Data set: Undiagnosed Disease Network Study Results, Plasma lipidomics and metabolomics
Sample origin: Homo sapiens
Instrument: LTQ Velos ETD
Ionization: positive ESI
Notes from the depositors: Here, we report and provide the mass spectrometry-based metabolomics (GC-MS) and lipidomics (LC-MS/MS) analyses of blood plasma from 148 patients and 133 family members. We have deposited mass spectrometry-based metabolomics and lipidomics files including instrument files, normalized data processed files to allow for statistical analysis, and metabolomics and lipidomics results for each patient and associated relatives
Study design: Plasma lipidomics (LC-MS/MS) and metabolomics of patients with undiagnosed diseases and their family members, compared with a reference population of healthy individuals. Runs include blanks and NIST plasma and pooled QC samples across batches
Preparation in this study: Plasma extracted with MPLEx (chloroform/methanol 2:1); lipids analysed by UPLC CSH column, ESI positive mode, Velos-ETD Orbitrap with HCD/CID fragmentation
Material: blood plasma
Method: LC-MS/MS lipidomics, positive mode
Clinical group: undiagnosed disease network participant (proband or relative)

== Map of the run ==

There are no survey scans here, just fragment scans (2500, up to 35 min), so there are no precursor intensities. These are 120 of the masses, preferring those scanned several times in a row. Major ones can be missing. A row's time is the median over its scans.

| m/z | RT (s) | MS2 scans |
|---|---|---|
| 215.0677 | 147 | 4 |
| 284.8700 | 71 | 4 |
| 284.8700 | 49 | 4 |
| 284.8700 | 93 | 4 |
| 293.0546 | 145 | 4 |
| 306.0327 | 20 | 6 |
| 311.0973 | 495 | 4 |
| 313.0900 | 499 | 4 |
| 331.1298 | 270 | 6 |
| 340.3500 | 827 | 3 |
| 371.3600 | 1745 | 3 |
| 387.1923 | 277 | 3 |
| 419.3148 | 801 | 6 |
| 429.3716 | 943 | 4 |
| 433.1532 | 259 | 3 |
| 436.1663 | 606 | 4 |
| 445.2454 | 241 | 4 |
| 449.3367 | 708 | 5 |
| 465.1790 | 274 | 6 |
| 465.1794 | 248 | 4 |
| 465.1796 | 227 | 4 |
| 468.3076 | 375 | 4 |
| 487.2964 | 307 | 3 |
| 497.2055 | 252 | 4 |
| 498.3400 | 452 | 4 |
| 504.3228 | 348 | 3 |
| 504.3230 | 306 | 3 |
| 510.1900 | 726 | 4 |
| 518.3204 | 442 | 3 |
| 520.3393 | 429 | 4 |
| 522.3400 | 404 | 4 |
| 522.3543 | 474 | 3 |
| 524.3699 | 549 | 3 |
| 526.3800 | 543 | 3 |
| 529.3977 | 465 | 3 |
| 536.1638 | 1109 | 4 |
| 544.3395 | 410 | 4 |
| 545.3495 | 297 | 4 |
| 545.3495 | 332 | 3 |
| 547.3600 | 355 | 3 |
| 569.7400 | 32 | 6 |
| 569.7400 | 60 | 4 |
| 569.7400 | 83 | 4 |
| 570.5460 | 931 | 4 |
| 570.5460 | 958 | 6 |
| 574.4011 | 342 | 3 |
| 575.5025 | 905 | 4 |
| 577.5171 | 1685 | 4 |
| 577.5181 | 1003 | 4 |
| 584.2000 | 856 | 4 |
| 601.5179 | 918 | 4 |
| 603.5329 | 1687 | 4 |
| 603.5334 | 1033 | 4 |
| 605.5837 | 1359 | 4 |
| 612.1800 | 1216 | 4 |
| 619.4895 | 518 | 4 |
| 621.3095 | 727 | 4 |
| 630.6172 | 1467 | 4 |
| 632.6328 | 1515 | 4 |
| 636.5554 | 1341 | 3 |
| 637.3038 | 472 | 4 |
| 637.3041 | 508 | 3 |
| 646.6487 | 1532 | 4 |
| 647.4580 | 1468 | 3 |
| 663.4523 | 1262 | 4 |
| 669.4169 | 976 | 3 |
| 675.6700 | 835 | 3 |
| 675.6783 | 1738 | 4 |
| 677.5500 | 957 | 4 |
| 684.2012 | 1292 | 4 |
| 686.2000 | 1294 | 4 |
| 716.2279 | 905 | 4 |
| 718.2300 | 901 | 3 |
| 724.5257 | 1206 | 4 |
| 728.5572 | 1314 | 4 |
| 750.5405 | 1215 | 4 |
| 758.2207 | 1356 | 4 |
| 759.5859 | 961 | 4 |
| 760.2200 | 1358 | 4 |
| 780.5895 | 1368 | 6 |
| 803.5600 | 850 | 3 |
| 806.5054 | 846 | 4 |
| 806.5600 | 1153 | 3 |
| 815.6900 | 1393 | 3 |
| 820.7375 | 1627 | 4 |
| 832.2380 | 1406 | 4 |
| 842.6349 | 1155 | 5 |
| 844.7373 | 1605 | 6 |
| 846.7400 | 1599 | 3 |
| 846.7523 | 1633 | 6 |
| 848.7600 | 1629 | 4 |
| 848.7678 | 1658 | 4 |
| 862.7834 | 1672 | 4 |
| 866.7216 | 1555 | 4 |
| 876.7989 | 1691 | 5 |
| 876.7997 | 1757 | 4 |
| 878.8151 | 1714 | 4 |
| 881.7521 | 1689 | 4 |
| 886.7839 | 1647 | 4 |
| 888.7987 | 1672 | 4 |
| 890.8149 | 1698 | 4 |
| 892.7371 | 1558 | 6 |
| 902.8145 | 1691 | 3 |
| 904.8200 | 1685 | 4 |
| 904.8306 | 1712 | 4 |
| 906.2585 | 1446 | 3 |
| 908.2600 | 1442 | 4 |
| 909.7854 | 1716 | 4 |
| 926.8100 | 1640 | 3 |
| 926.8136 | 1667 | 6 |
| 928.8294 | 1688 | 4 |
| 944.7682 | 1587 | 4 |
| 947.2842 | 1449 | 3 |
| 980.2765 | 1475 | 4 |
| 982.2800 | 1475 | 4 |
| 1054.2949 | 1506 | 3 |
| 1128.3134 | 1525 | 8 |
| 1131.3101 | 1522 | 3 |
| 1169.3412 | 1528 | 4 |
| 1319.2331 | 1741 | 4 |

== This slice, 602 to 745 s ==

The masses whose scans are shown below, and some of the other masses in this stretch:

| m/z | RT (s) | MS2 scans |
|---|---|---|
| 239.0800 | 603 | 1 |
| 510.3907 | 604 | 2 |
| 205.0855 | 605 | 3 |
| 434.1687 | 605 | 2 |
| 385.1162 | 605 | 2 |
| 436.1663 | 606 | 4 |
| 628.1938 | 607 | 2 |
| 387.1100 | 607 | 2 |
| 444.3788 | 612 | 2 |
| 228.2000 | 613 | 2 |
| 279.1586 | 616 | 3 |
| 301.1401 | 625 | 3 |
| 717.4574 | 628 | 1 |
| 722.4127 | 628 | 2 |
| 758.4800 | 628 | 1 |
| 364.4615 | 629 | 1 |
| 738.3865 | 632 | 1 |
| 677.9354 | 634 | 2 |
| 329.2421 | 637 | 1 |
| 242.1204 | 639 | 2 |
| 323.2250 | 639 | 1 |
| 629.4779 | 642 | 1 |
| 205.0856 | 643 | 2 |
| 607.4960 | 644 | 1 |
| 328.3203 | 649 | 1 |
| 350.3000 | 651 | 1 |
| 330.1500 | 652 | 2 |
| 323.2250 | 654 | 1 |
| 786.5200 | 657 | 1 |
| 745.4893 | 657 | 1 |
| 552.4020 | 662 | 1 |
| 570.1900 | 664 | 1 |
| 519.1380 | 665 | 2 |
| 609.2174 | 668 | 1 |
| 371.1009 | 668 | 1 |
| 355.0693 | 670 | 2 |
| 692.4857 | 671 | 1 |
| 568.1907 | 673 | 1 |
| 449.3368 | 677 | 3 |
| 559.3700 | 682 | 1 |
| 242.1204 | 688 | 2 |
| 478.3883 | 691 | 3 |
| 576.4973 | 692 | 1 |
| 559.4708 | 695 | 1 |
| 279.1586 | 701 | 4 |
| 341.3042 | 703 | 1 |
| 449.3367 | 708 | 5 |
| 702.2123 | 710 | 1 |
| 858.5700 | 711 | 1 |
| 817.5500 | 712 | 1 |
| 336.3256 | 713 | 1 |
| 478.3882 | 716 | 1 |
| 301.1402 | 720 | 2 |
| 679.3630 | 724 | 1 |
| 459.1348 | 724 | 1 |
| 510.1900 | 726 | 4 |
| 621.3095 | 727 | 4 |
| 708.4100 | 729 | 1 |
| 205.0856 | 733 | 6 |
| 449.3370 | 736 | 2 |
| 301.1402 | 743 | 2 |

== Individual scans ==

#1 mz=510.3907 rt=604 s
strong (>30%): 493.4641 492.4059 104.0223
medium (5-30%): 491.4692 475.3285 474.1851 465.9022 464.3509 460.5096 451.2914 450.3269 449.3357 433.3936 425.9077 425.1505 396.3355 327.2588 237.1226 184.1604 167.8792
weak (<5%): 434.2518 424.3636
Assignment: Tentative composition C26H57NO6P+. This scan alone may not settle the call. Much of the strong signal is not assigned to this ion.

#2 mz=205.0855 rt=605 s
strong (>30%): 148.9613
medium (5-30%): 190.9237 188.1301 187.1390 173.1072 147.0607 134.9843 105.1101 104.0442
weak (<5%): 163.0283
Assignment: The ion is C12H13O3+. This scan alone may not settle the call. Much of the strong signal is not assigned to this ion.

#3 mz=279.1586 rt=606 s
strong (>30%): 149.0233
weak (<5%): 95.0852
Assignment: [M+H]+ of C16H22O4; a weak lead is Dibutyl phthalate, CCCCOC(=O)c1ccccc1C(=O)OCCCC or something close to it. Confidence 0.52. Class: Benzene and substituted derivatives.

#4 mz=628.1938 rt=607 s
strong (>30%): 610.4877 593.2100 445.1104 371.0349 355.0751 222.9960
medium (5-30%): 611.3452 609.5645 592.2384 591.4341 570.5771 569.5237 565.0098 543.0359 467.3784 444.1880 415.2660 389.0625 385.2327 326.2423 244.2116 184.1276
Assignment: Reads as siloxane background ion. This scan alone may not settle the call. Confidence 0.93.

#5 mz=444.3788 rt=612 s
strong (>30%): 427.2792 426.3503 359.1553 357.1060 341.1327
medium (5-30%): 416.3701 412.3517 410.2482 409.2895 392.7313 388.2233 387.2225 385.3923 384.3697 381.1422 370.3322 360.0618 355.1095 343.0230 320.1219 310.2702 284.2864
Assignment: Reads as siloxane background ion. This scan alone may not settle the call. Confidence 0.93.

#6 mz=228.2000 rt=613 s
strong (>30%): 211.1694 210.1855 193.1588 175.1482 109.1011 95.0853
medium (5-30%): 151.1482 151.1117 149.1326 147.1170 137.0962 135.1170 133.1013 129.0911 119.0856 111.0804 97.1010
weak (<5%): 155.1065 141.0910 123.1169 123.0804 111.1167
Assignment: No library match. Formula: undetermined.

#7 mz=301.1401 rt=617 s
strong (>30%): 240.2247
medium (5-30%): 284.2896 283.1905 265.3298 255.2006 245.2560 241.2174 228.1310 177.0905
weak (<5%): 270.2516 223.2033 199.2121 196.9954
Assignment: The ion is C16H22NaO4+. Another ion of the same compound would help confirm this.

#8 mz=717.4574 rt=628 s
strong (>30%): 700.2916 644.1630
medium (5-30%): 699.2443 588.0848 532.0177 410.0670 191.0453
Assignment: Tentative composition C42H61N4O6+. This scan alone may not settle the call. Much of the strong signal is not assigned to this ion.

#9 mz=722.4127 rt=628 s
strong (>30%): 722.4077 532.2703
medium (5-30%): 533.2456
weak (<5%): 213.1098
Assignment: Tentatively Antioxidant TH-1790, Cc1cc(C(C)(C)C)c(O)c(C)c1Cn1c(=O)n(Cc2c(C)cc(C(C)(C)C)c(O)c2C)c(=O)n(Cc2c(C)cc(C(C)(C)C)c(O)c2C)c1=O (C42H57N3O6, [M+Na]+). Confidence 0.53. Class: Benzene and substituted derivatives. This scan alone may not settle the call.
Possible structures for C42H57N3O6 [M+Na]+ (probability):
Antioxidant TH-1790, Cc1cc(C(C)(C)C)c(O)c(C)c1Cn1c(=O)n(Cc2c(C)cc(C(C)(C)C)c(O)c2C)c(=O)n(Cc2c(C)cc(C(C)(C)C)c(O)c2C)c1=O: 53%
CCc1cc(Cn2c(=O)n(Cc3cc(CC)c(O)c(C(C)(C)C)c3)c(=O)n(Cc3cc(CC)c(O)c(C(C)(C)C)c3)c2=O)cc(C(C)(C)C)c1O: 3%
CC(C)c1cc(Cn2c(=O)n(Cc3cc(C(C)C)c(O)c(C(C)C)c3)c(=O)n(Cc3cc(C(C)C)c(O)c(C(C)C)c3)c2=O)cc(C(C)C)c1O: 3%
something else: 41%

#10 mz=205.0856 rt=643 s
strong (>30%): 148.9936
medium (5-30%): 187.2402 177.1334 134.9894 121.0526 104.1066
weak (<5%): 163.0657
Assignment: Tentative composition C12H13O3+. This scan alone may not settle the call. Much of the strong signal is not assigned to this ion.

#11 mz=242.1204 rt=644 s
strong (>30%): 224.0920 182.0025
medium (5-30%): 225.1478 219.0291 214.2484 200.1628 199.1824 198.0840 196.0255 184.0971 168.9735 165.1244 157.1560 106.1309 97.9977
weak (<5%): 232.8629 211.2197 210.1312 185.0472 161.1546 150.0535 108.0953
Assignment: Tentative composition C12H20NO2S+. This scan alone may not settle the call. Much of the strong signal is not assigned to this ion.

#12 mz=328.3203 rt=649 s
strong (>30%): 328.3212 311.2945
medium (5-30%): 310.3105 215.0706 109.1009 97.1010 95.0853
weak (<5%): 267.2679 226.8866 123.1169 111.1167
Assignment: [M+H]+ of C20H41NO2; probably NAE 18:0, CCCCCCCCCCCCCCCCCC(=O)NCCO or a near isomer. Confidence 0.70. Class: Organonitrogen compounds.

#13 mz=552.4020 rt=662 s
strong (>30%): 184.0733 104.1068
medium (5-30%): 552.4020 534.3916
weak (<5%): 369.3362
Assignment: [M+H]+ of LPC 20:0, C28H58NO7P (rule-based lipid annotation).

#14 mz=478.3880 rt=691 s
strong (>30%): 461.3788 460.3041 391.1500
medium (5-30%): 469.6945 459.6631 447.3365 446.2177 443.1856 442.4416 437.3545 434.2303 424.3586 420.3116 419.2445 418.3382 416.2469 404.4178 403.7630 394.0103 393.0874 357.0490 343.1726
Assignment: Tentative composition C29H52NO4+. Much of the strong signal is not assigned to this ion.

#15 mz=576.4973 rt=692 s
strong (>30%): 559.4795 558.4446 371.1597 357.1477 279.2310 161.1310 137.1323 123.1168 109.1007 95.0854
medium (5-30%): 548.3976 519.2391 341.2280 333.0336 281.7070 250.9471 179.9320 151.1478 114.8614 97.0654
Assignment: Tentative composition C36H66NO4+.

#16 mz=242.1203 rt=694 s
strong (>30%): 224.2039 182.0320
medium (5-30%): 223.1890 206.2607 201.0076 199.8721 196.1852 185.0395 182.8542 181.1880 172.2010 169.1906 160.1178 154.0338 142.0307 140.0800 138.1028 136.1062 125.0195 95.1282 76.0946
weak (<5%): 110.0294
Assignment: Tentative composition C12H20NO2S+. This scan alone may not settle the call. Much of the strong signal is not assigned to this ion.

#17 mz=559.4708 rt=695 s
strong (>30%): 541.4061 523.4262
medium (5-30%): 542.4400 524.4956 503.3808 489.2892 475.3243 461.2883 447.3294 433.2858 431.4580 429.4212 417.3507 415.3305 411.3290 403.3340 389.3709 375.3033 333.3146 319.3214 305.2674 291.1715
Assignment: Tentative composition C36H63O4+. This scan alone may not settle the call. Much of the strong signal is not assigned to this ion.

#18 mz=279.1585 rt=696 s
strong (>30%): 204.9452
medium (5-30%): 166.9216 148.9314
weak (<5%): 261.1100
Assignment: Tentative composition C16H23O4+. Much of the strong signal is not assigned to this ion.

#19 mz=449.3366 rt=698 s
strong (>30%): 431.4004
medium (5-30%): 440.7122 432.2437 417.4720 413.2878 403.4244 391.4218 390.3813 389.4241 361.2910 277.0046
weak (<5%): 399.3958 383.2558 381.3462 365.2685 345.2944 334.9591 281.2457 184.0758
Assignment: Tentative composition C26H45N2O4+. This scan alone may not settle the call. Much of the strong signal is not assigned to this ion.

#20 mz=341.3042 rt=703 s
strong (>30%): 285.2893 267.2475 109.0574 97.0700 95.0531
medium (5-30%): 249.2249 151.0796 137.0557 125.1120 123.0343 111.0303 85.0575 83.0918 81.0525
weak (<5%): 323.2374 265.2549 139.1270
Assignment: Tentative composition C21H41O3+. This scan alone may not settle the call. Much of the strong signal is not assigned to this ion.

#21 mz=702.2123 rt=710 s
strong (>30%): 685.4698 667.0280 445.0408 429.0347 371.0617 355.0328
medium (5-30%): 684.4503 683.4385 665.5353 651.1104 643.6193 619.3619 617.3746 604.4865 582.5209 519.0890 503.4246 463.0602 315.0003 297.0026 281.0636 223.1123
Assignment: Reads as siloxane background ion. This scan alone may not settle the call. Confidence 0.93.

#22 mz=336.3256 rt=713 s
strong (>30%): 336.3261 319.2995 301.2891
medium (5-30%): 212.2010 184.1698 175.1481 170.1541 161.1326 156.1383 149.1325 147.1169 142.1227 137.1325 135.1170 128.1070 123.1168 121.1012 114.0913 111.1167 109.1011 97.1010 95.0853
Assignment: The ion is C22H42NO+. Confidence 0.99.

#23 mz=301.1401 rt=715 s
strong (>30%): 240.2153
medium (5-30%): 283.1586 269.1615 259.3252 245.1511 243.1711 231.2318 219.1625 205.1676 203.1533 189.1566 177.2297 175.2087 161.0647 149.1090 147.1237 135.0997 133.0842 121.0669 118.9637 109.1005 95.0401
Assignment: The ion is C16H22NaO4+. This scan alone may not settle the call. Much of the strong signal is not assigned to this ion.

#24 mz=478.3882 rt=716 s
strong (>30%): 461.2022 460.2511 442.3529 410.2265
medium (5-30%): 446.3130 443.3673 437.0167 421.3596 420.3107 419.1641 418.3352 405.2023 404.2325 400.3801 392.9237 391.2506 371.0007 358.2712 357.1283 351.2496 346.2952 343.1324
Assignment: Tentative composition C29H52NO4+. This scan alone may not settle the call. Much of the strong signal is not assigned to this ion.

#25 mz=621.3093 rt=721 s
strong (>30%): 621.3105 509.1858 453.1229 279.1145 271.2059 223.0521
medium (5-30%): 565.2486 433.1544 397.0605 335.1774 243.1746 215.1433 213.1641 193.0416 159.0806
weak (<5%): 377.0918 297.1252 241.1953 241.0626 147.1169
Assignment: Likely formula C33H50O7P2 ([M+H]+, ion C33H51O7P2+). Confidence 0.96. Class: Benzene and substituted derivatives.

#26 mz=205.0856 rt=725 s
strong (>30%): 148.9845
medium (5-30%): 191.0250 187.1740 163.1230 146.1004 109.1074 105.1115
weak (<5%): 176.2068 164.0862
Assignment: Tentative composition C12H13O3+. This scan alone may not settle the call. Much of the strong signal is not assigned to this ion.

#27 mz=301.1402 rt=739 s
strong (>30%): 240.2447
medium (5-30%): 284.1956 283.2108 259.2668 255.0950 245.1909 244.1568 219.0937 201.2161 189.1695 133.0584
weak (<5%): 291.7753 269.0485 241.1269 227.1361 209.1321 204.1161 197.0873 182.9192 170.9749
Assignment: The ion is C16H22NaO4+. Another ion of the same compound would help confirm this. Much of the strong signal is not assigned to this ion.

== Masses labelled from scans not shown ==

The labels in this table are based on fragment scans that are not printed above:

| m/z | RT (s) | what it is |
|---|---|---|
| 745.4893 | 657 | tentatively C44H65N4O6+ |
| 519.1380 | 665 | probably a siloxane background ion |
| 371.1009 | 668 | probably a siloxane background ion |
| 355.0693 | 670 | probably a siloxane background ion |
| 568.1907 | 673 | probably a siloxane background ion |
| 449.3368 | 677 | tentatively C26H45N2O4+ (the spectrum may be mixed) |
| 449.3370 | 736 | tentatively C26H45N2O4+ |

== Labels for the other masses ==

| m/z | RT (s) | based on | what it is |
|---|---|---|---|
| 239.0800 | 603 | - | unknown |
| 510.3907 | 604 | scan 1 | tentatively C26H57NO6P+ (the spectrum may be mixed) |
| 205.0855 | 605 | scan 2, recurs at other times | probably C12H13O3+ (the spectrum may be mixed) (perhaps background, or a peak's tail) |
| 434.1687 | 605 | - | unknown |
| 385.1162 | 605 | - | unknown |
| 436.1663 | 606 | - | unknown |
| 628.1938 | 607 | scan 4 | probably a siloxane background ion |
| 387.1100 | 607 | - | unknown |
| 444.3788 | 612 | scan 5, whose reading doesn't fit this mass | unknown |
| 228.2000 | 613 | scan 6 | unknown |
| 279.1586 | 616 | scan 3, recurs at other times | tentatively Dibutyl phthalate or an isomer, C16H22O4 [M+H]+, usually a lab contaminant (perhaps background, or a peak's tail) |
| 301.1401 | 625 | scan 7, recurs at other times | probably C16H22NaO4+ (perhaps background, or a peak's tail) |
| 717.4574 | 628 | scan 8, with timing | probably [M+NH4]+ of the molecule that gives 722.4127 (tentatively Antioxidant TH-1790), usually a lab contaminant |
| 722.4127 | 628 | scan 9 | tentatively Antioxidant TH-1790, C42H57N3O6 [M+Na]+, usually a lab contaminant |
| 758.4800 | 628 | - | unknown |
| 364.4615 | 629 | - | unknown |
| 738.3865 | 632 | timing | probably [M+K]+ of the molecule that gives 722.4127 (tentatively Antioxidant TH-1790), usually a lab contaminant |
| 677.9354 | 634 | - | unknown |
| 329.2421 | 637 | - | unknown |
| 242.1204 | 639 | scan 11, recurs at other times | tentatively C12H20NO2S+ (the spectrum may be mixed) (perhaps background, or a peak's tail) |
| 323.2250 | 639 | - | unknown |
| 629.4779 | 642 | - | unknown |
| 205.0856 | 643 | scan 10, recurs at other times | tentatively C12H13O3+ (the spectrum may be mixed) (perhaps background, or a peak's tail) |
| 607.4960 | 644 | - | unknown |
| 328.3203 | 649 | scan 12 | likely NAE 18:0 or an isomer, C20H41NO2 [M+H]+ |
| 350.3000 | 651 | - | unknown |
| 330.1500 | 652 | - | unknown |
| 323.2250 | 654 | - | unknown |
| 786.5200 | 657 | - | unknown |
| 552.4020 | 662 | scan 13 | LPC 20:0, C28H58NO7P [M+H]+ |
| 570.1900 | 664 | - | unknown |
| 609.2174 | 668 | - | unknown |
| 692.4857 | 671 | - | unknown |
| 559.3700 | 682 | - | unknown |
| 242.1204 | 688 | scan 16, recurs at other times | tentatively C12H20NO2S+ (the spectrum may be mixed) (perhaps background, or a peak's tail) |
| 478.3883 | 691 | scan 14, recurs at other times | tentatively C29H52NO4+ (the spectrum may be mixed) (perhaps background, or a peak's tail) |
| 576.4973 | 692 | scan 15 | tentatively C36H66NO4+ |
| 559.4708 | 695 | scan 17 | tentatively C36H63O4+ (the spectrum may be mixed) |
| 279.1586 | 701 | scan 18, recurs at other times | tentatively C16H23O4+ (the spectrum may be mixed) (perhaps background, or a peak's tail) |
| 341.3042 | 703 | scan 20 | tentatively C21H41O3+ (the spectrum may be mixed) |
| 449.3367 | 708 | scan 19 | tentatively C26H45N2O4+ (the spectrum may be mixed) |
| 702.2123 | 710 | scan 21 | probably a siloxane background ion |
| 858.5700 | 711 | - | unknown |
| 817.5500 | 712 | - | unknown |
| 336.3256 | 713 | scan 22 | C22H42NO+ |
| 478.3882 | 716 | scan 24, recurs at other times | tentatively C29H52NO4+ (the spectrum may be mixed) (perhaps background, or a peak's tail) |
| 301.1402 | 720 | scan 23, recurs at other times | probably C16H22NaO4+ (the spectrum may be mixed) (perhaps background, or a peak's tail) |
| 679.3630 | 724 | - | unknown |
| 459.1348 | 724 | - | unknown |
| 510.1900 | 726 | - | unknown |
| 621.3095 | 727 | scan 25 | probably C33H50O7P2 [M+H]+ |
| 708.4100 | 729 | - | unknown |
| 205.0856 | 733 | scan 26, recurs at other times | tentatively C12H13O3+ (the spectrum may be mixed) (perhaps background, or a peak's tail) |
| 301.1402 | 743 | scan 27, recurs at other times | probably C16H22NaO4+ (the spectrum may be mixed) (perhaps background, or a peak's tail) |

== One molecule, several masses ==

- At 628 s, 3 masses probably come from one molecule, tentatively Antioxidant TH-1790 (C42H57N3O6), usually a lab contaminant: 722.4127 [M+Na]+, 717.4574 [M+NH4]+ and 738.3865 [M+K]+.